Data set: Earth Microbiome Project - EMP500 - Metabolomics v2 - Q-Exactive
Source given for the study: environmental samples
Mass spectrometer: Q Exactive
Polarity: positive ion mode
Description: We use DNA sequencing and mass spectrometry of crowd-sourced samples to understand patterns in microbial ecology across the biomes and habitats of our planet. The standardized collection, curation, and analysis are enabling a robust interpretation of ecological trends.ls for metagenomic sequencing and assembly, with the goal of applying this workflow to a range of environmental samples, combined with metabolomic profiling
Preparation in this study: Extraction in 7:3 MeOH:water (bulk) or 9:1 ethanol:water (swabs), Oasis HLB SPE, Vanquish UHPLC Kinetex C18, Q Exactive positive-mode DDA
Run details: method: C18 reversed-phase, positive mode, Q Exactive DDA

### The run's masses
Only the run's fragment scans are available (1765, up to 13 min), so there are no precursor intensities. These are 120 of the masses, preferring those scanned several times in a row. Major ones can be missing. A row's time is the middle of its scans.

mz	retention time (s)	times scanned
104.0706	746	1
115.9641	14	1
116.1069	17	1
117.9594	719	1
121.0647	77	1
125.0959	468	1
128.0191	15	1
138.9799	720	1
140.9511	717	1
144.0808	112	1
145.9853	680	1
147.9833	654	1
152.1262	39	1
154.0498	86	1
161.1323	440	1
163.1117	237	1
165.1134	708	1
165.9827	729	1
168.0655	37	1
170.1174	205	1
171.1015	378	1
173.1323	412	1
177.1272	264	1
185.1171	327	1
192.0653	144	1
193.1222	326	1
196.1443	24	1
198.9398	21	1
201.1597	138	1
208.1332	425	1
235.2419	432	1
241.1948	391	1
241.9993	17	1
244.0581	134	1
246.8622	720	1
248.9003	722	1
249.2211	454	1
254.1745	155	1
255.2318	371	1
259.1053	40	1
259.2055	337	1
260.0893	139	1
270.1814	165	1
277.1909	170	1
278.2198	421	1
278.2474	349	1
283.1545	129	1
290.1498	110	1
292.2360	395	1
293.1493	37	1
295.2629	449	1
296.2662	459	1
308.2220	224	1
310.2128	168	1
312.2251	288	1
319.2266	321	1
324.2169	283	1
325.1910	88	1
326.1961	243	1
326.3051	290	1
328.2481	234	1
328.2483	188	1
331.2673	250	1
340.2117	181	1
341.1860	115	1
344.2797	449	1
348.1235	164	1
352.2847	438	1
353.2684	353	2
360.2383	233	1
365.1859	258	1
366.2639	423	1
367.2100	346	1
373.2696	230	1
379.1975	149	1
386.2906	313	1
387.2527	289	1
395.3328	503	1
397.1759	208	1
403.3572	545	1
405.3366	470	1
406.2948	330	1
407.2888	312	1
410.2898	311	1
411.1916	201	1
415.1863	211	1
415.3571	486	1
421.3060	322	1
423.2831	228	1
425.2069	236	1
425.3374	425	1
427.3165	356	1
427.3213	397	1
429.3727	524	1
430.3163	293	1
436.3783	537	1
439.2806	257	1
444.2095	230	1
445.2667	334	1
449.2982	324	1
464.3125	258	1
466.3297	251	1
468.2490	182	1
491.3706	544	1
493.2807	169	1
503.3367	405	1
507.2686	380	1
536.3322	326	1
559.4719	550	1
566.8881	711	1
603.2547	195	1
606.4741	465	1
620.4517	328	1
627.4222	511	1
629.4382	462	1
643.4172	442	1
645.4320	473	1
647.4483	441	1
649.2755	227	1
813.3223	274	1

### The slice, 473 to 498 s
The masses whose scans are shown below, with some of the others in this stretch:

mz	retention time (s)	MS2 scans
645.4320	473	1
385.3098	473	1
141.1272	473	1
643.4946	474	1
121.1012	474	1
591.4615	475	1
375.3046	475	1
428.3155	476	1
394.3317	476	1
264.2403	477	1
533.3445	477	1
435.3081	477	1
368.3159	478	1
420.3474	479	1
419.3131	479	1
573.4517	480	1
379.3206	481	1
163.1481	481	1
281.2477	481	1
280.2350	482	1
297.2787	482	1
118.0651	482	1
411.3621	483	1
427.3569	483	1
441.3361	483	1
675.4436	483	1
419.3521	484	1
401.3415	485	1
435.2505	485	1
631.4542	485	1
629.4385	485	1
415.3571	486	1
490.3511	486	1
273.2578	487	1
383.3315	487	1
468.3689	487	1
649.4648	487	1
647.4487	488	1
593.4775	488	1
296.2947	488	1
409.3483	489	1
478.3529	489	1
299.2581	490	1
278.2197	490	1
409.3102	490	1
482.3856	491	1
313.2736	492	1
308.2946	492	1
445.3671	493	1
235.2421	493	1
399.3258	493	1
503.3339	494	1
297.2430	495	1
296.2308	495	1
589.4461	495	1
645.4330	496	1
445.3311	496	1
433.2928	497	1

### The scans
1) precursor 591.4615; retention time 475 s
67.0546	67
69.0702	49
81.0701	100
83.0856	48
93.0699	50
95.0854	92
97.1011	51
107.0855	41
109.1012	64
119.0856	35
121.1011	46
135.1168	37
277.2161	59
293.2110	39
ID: Composition C36H63O6+; not identified further. (p = 0.99).
Peak formulas, by exact mass: 293.2110 C18H29O3+ | 277.2161 C18H29O2+ | 119.0856 C9H11+ | 109.1012 C8H13+ | 107.0855 C8H11+ | 97.1011 C7H13+ | 95.0854 C7H11+ | 93.0699 C7H9+ | 83.0856 C6H11+ | 81.0701 C6H9+ | 69.0702 C5H9+ | 67.0546 C5H7+

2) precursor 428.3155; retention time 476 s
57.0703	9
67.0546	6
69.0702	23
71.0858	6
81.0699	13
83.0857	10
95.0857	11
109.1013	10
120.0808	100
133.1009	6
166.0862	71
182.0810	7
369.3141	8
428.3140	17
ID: C27H42NO3+; most likely C27H41NO3 as [M+H]+. No structure assigned. (p = 0.91).
Peak formulas, by exact mass: 428.3140 precursor | 369.3141 C26H41O+ loss of CHNO2 | 182.0810 C9H12NO3+ | 166.0862 C9H12NO2+ | 120.0808 C8H10N+ | 109.1013 C8H13+ | 95.0857 C7H11+ | 83.0857 C6H11+ | 81.0699 C6H9+ | 71.0858 C5H11+ | 69.0702 C5H9+ | 67.0546 C5H7+ | 57.0703 C4H9+

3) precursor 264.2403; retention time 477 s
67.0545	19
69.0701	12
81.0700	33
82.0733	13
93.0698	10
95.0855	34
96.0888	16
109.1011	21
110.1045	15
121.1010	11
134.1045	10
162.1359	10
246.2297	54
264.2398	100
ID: Composition C18H31O+; not identified further. (p = 0.97) Likely class: Fatty Acyls. The selected precursor is its M+1 isotope peak.

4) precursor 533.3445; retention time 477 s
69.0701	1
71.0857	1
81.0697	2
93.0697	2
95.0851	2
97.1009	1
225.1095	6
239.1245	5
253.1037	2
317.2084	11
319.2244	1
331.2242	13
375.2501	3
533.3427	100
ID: Ion formula probably C29H50NaO7+. This ion alone may not settle the call. (p = 0.59).
Peak formulas, by exact mass: 533.3427 precursor | 375.2501 C21H36NaO4+ | 331.2242 C19H32NaO3+ | 319.2244 C18H32NaO3+ | 317.2084 C18H30NaO3+ | 253.1037 C11H18NaO5+ | 239.1245 C11H20NaO4+ | 225.1095 C10H18NaO4+ | 97.1009 C7H13+ | 95.0851 C7H11+ | 93.0697 C7H9+ | 81.0697 C6H9+ | 71.0857 C5H11+ | 69.0701 C5H9+

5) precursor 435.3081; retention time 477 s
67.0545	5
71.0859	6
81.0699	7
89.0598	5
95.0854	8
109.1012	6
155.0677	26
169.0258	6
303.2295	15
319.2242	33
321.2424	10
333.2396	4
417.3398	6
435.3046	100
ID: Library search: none. Ranked ion formulas (unconfirmed): C24H44NaO5+, score 0.15. Fragments with one fitting formula: 109.1012 C8H13+, 95.0854 C7H11+, 89.0598 C4H9O2+, 81.0699 C6H9+, 71.0859 C5H11+, 67.0545 C5H7+.

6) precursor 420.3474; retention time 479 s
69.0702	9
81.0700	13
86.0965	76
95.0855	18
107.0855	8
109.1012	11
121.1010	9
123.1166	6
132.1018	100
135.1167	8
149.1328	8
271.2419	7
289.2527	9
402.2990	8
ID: C26H46NO3+; most likely C26H45NO3 as [M+H]+. No structure assigned. (p = 0.97). Likely class: Carboxylic acids and derivatives.
Peak formulas, by exact mass: 289.2527 C20H33O+ | 271.2419 C20H31+ | 149.1328 C11H17+ | 132.1018 C6H14NO2+ | 123.1166 C9H15+ | 109.1012 C8H13+ | 107.0855 C8H11+ | 95.0855 C7H11+ | 86.0965 C5H12N+ | 81.0700 C6H9+ | 69.0702 C5H9+

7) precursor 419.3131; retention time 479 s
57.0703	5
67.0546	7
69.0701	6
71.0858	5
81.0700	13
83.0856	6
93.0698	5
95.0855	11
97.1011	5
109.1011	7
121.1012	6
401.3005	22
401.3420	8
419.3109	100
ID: C24H44NaO4+; most likely C24H44O4 as [M+Na]+. No structure assigned. (p = 0.81).
Peak formulas, by exact mass: 419.3109 precursor | 109.1011 C8H13+ | 97.1011 C7H13+ | 95.0855 C7H11+ | 93.0698 C7H9+ | 83.0856 C6H11+ | 81.0700 C6H9+ | 71.0858 C5H11+ | 69.0701 C5H9+ | 67.0546 C5H7+ | 57.0703 C4H9+

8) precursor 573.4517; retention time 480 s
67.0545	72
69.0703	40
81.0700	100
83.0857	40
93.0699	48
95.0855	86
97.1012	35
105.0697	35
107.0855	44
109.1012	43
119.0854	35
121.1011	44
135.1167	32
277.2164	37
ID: Composition C36H61O5+; not identified further. This ion alone may not settle the call. (p = 0.94).
Peak formulas, by exact mass: 277.2164 C18H29O2+ | 119.0854 C9H11+ | 109.1012 C8H13+ | 107.0855 C8H11+ | 105.0697 C8H9+ | 97.1012 C7H13+ | 95.0855 C7H11+ | 93.0699 C7H9+ | 83.0857 C6H11+ | 81.0700 C6H9+ | 69.0703 C5H9+ | 67.0545 C5H7+

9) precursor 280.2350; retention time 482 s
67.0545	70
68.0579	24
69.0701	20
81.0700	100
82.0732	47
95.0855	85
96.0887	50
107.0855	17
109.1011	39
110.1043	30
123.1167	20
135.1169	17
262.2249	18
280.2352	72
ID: Composition C18H31O2+; not identified further. (p = 0.98) Likely class: Fatty Acyls. The selected precursor is its M+1 isotope peak.

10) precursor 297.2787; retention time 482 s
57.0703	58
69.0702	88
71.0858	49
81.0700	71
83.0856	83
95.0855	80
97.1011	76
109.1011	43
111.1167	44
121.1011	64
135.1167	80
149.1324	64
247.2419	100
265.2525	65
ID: Tentatively the lipid FA 18:1 methyl ester (C19H36O2, [M+H]+). (p = 0.65).
Peak formulas, by exact mass: 265.2525 C18H33O+ loss of CH4O | 247.2419 C18H31+ | 149.1324 C11H17+ | 111.1167 C8H15+ | 109.1011 C8H13+ | 97.1011 C7H13+ | 95.0855 C7H11+ | 83.0856 C6H11+ | 81.0700 C6H9+ | 71.0858 C5H11+ | 69.0702 C5H9+ | 57.0703 C4H9+

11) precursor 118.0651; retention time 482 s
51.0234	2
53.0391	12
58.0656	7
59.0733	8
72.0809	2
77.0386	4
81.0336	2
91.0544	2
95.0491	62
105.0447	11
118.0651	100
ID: Ion formula probably C8H8N+.

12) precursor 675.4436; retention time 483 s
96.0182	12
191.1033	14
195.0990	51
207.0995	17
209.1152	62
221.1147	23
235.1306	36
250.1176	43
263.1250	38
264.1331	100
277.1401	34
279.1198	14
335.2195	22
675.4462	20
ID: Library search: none. Ranked ion formulas (unconfirmed): C37H64NaO9+, score 0.11.

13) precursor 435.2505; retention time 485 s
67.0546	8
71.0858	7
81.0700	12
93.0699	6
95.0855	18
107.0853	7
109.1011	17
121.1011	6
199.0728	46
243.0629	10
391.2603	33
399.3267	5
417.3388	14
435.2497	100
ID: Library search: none. Ranked ion formulas (unconfirmed): C21H40O7P+, score 0.40; C26H36NaO4+, score 0.08. Neutral losses: CO2 to 391.2603. Fragments with one fitting formula: 109.1011 C8H13+, 107.0853 C8H11+, 95.0855 C7H11+, 93.0699 C7H9+, 81.0700 C6H9+, 71.0858 C5H11+, 67.0546 C5H7+.

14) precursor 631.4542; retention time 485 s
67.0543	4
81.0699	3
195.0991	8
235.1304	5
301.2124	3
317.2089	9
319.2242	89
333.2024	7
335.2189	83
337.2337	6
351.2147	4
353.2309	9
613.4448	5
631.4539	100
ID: C36H64NaO7+; most likely C36H64O7 as [M+Na]+. No structure assigned. (p = 0.82).
Peak formulas, by exact mass: 631.4539 precursor | 613.4448 C36H62NaO6+ loss of H2O | 353.2309 C20H33O5+ | 351.2147 C18H32NaO5+ | 337.2337 C18H34NaO4+ | 335.2189 C18H32NaO4+ | 333.2024 C18H30NaO4+ | 319.2242 C18H32NaO3+ | 317.2089 C18H30NaO3+ | 235.1304 C12H20NaO3+ | 195.0991 C9H16NaO3+ | 67.0543 C5H7+

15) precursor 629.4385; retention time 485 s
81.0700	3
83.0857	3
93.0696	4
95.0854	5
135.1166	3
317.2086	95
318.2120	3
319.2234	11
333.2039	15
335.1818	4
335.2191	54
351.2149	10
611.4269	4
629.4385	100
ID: C36H62NaO7+; most likely C36H62O7 as [M+Na]+. No structure assigned. (p = 0.85). Likely class: Fatty Acyls.
Peak formulas, by exact mass: 629.4385 precursor | 611.4269 C36H60NaO6+ loss of H2O | 351.2149 C18H32NaO5+ | 335.2191 C18H32NaO4+ | 335.1818 C17H28NaO5+ | 333.2039 C18H30NaO4+ | 319.2234 C18H32NaO3+ | 317.2086 C18H30NaO3+ | 95.0854 C7H11+

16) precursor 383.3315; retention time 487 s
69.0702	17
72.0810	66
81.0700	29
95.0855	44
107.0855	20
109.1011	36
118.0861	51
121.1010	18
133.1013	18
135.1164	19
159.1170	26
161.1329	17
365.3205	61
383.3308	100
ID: Ion formula probably C27H43O+. (p = 0.71).
Peak formulas, by exact mass: 383.3308 precursor | 365.3205 C27H41+ loss of H2O | 161.1329 C12H17+ | 159.1170 C12H15+ | 109.1011 C8H13+ | 107.0855 C8H11+ | 95.0855 C7H11+ | 81.0700 C6H9+ | 69.0702 C5H9+

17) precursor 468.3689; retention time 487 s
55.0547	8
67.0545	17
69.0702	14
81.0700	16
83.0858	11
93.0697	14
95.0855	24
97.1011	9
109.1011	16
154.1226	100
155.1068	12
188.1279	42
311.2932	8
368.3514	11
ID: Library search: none. Ranked ion formulas (unconfirmed): C27H50NO5+, score 0.79. If C27H50NO5+: peaks explained: 368.3514 C23H46NO2+, 188.1279 C9H18NO3+, 155.1068 C9H15O2+, 154.1226 C9H16NO+, 109.1011 C8H13+, 97.1011 C7H13+, 95.0855 C7H11+, 93.0697 C7H9+, 83.0858 C6H11+, 81.0700 C6H9+, 69.0702 C5H9+, 67.0545 C5H7+, 55.0547 C4H7+.

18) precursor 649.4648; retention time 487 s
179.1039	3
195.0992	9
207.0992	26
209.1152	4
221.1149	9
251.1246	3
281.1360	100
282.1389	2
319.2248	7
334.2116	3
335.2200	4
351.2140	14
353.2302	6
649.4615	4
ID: C36H66NaO8+; most likely C36H66O8 as [M+Na]+. No structure assigned. (p = 0.92). Likely class: Fatty Acyls.
Peak formulas, by exact mass: 649.4615 precursor | 353.2302 C18H34NaO5+ | 351.2140 C18H32NaO5+ | 319.2248 C18H32NaO3+ | 281.1360 C13H22NaO5+ | 221.1149 C11H18NaO3+ | 207.0992 C10H16NaO3+ | 195.0992 C9H16NaO3+
Candidates for C36H66O8 [M+Na]+, with the chance of each: CCCCCC=CCC(O)C(O)CCCCCCCC(=O)OOOC(=O)CCCCCCCC=CCC(O)CCCCCC (in silico) 10% | not listed 90%

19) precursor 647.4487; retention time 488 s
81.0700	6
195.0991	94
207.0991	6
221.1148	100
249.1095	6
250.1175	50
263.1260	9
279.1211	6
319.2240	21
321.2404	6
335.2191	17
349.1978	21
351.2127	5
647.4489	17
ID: Ion formula probably C36H64NaO8+. This ion alone may not settle the call. (p = 0.83).
Peak formulas, by exact mass: 647.4489 precursor | 349.1978 C18H30NaO5+ | 335.2191 C18H32NaO4+ | 321.2404 C18H34NaO3+ | 319.2240 C18H32NaO3+ | 279.1211 C13H20NaO5+ | 263.1260 C13H20NaO4+ | 249.1095 C12H18NaO4+ | 221.1148 C11H18NaO3+ | 207.0991 C10H16NaO3+ | 195.0991 C9H16NaO3+ | 81.0700 C6H9+

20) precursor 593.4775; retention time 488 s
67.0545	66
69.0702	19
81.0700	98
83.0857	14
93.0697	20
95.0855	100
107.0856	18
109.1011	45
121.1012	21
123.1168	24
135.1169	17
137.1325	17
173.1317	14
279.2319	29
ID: Composition C36H65O6+; not identified further. (p = 0.99).
Peak formulas, by exact mass: 279.2319 C18H31O2+ | 173.1317 C13H17+ | 137.1325 C10H17+ | 123.1168 C9H15+ | 109.1011 C8H13+ | 107.0856 C8H11+ | 95.0855 C7H11+ | 93.0697 C7H9+ | 83.0857 C6H11+ | 81.0700 C6H9+ | 69.0702 C5H9+ | 67.0545 C5H7+

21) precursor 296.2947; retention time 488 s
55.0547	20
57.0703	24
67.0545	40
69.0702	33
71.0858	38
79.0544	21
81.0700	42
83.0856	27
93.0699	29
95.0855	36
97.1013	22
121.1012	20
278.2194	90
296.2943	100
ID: Ion formula probably C19H38NO+. (p = 0.53).
Peak formulas, by exact mass: 296.2943 precursor | 97.1013 C7H13+ | 95.0855 C7H11+ | 93.0699 C7H9+ | 83.0856 C6H11+ | 81.0700 C6H9+ | 79.0544 C6H7+ | 71.0858 C5H11+ | 69.0702 C5H9+ | 67.0545 C5H7+ | 57.0703 C4H9+ | 55.0547 C4H7+

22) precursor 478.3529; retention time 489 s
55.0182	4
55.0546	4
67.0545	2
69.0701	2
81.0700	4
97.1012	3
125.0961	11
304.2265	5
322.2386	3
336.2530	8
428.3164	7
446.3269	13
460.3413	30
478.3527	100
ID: Composition C28H48NO5+; not identified further. (p = 0.99).
Peak formulas, by exact mass: 478.3527 precursor | 460.3413 C28H46NO4+ loss of H2O | 446.3269 C27H44NO4+ loss of CH4O | 428.3164 C27H42NO3+ | 336.2530 C20H34NO3+ | 322.2386 C19H32NO3+ | 304.2265 C19H30NO2+ | 125.0961 C8H13O+ | 97.1012 C7H13+ | 81.0700 C6H9+ | 69.0701 C5H9+ | 67.0545 C5H7+ | 55.0546 C4H7+ | 55.0182 C3H3O+

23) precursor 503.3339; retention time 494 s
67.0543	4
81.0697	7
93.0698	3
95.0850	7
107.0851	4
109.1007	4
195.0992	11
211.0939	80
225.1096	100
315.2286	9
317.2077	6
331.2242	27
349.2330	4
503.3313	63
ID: C28H48NaO6+; most likely C28H48O6 as [M+Na]+. No structure assigned. (p = 0.92).
Peak formulas, by exact mass: 503.3313 precursor | 331.2242 C19H32NaO3+ | 317.2077 C18H30NaO3+ | 315.2286 C19H32NaO2+ | 225.1096 C10H18NaO4+ | 211.0939 C9H16NaO4+ | 195.0992 C9H16NaO3+ | 107.0851 C8H11+ | 95.0850 C7H11+ | 81.0697 C6H9+

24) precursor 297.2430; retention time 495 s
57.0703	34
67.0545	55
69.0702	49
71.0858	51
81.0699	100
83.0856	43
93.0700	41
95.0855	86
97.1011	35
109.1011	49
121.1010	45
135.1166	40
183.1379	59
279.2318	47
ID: Tentatively the lipid FA 18:1;O2 (C18H34O4, [M+H-H2O]+). (p = 0.53).
Peak formulas, by exact mass: 279.2318 C18H31O2+ loss of H2O | 183.1379 C11H19O2+ | 109.1011 C8H13+ | 97.1011 C7H13+ | 95.0855 C7H11+ | 93.0700 C7H9+ | 83.0856 C6H11+ | 81.0699 C6H9+ | 71.0858 C5H11+ | 69.0702 C5H9+ | 67.0545 C5H7+ | 57.0703 C4H9+

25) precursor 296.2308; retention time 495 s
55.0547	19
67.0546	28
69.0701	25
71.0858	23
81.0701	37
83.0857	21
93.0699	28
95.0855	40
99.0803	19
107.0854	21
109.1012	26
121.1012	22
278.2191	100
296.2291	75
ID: Composition C18H31O3+; not identified further. (p = 0.98) Likely class: Fatty Acyls. The selected precursor is its M+1 isotope peak.

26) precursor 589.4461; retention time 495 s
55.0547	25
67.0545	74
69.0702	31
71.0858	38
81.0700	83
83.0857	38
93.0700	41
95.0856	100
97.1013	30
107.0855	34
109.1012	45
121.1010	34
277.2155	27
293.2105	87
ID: Composition C36H61O6+; not identified further. (p = 0.99).
Peak formulas, by exact mass: 293.2105 C18H29O3+ | 277.2155 C18H29O2+ | 109.1012 C8H13+ | 107.0855 C8H11+ | 97.1013 C7H13+ | 95.0856 C7H11+ | 93.0700 C7H9+ | 83.0857 C6H11+ | 81.0700 C6H9+ | 71.0858 C5H11+ | 69.0702 C5H9+ | 67.0545 C5H7+ | 55.0547 C4H7+

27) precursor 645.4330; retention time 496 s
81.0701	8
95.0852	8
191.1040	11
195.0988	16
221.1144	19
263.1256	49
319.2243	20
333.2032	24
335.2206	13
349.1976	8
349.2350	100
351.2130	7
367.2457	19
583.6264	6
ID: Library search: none. Ranked ion formulas (unconfirmed): C36H62NaO8+, score 0.32. Fragments with one fitting formula: 95.0852 C7H11+, 81.0701 C6H9+.

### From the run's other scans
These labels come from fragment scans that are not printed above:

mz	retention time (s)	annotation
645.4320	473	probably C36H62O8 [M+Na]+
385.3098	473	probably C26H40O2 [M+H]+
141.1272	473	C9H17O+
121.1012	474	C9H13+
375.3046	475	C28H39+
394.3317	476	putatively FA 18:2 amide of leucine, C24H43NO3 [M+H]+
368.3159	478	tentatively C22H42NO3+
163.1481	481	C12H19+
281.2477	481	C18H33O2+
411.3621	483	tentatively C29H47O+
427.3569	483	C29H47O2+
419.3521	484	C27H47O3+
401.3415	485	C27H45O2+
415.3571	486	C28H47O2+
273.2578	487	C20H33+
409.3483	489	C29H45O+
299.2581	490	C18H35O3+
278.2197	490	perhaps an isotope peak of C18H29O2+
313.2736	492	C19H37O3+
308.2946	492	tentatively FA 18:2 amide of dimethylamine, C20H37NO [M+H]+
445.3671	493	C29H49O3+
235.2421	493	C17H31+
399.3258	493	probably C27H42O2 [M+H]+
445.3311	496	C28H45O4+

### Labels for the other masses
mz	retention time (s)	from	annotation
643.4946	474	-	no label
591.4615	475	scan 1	C36H63O6+
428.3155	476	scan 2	probably C27H41NO3 [M+H]+
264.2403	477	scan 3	perhaps an isotope peak of C18H31O+
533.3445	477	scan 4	tentatively C29H50NaO7+
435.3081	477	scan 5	no label
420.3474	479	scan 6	probably C26H45NO3 [M+H]+
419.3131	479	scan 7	probably C24H44O4 [M+Na]+
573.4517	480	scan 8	probably C36H61O5+
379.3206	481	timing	probably [M+H-H2O]+ of the molecule that gives 419.3131 (C24H44O4)
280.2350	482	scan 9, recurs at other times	perhaps an isotope peak of C18H31O2+ (perhaps background, or a peak's tail)
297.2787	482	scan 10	tentatively FA 18:1 methyl ester, C19H36O2 [M+H]+
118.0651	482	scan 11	tentatively C8H8N+
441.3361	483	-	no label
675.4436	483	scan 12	no label
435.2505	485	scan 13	no label
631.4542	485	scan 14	probably C36H64O7 [M+Na]+
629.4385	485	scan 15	probably C36H62O7 [M+Na]+
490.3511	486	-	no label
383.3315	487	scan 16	tentatively C27H43O+
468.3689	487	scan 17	no label
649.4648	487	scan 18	probably C36H66O8 [M+Na]+
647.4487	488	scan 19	tentatively C36H64NaO8+
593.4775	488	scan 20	C36H65O6+
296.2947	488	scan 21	tentatively C19H38NO+
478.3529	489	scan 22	C28H48NO5+
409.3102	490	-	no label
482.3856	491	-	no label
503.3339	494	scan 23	probably C28H48O6 [M+Na]+
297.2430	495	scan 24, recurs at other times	tentatively FA 18:1;O2, C18H34O4 [M+H-H2O]+ (perhaps background, or a peak's tail)
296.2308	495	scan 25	perhaps an isotope peak of C18H31O3+
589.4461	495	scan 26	C36H61O6+
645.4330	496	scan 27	no label
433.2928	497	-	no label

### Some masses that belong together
- At 479 s, 2 masses probably come from one molecule, C24H44O4: 419.3131 [M+Na]+ and 379.3206 [M+H-H2O]+.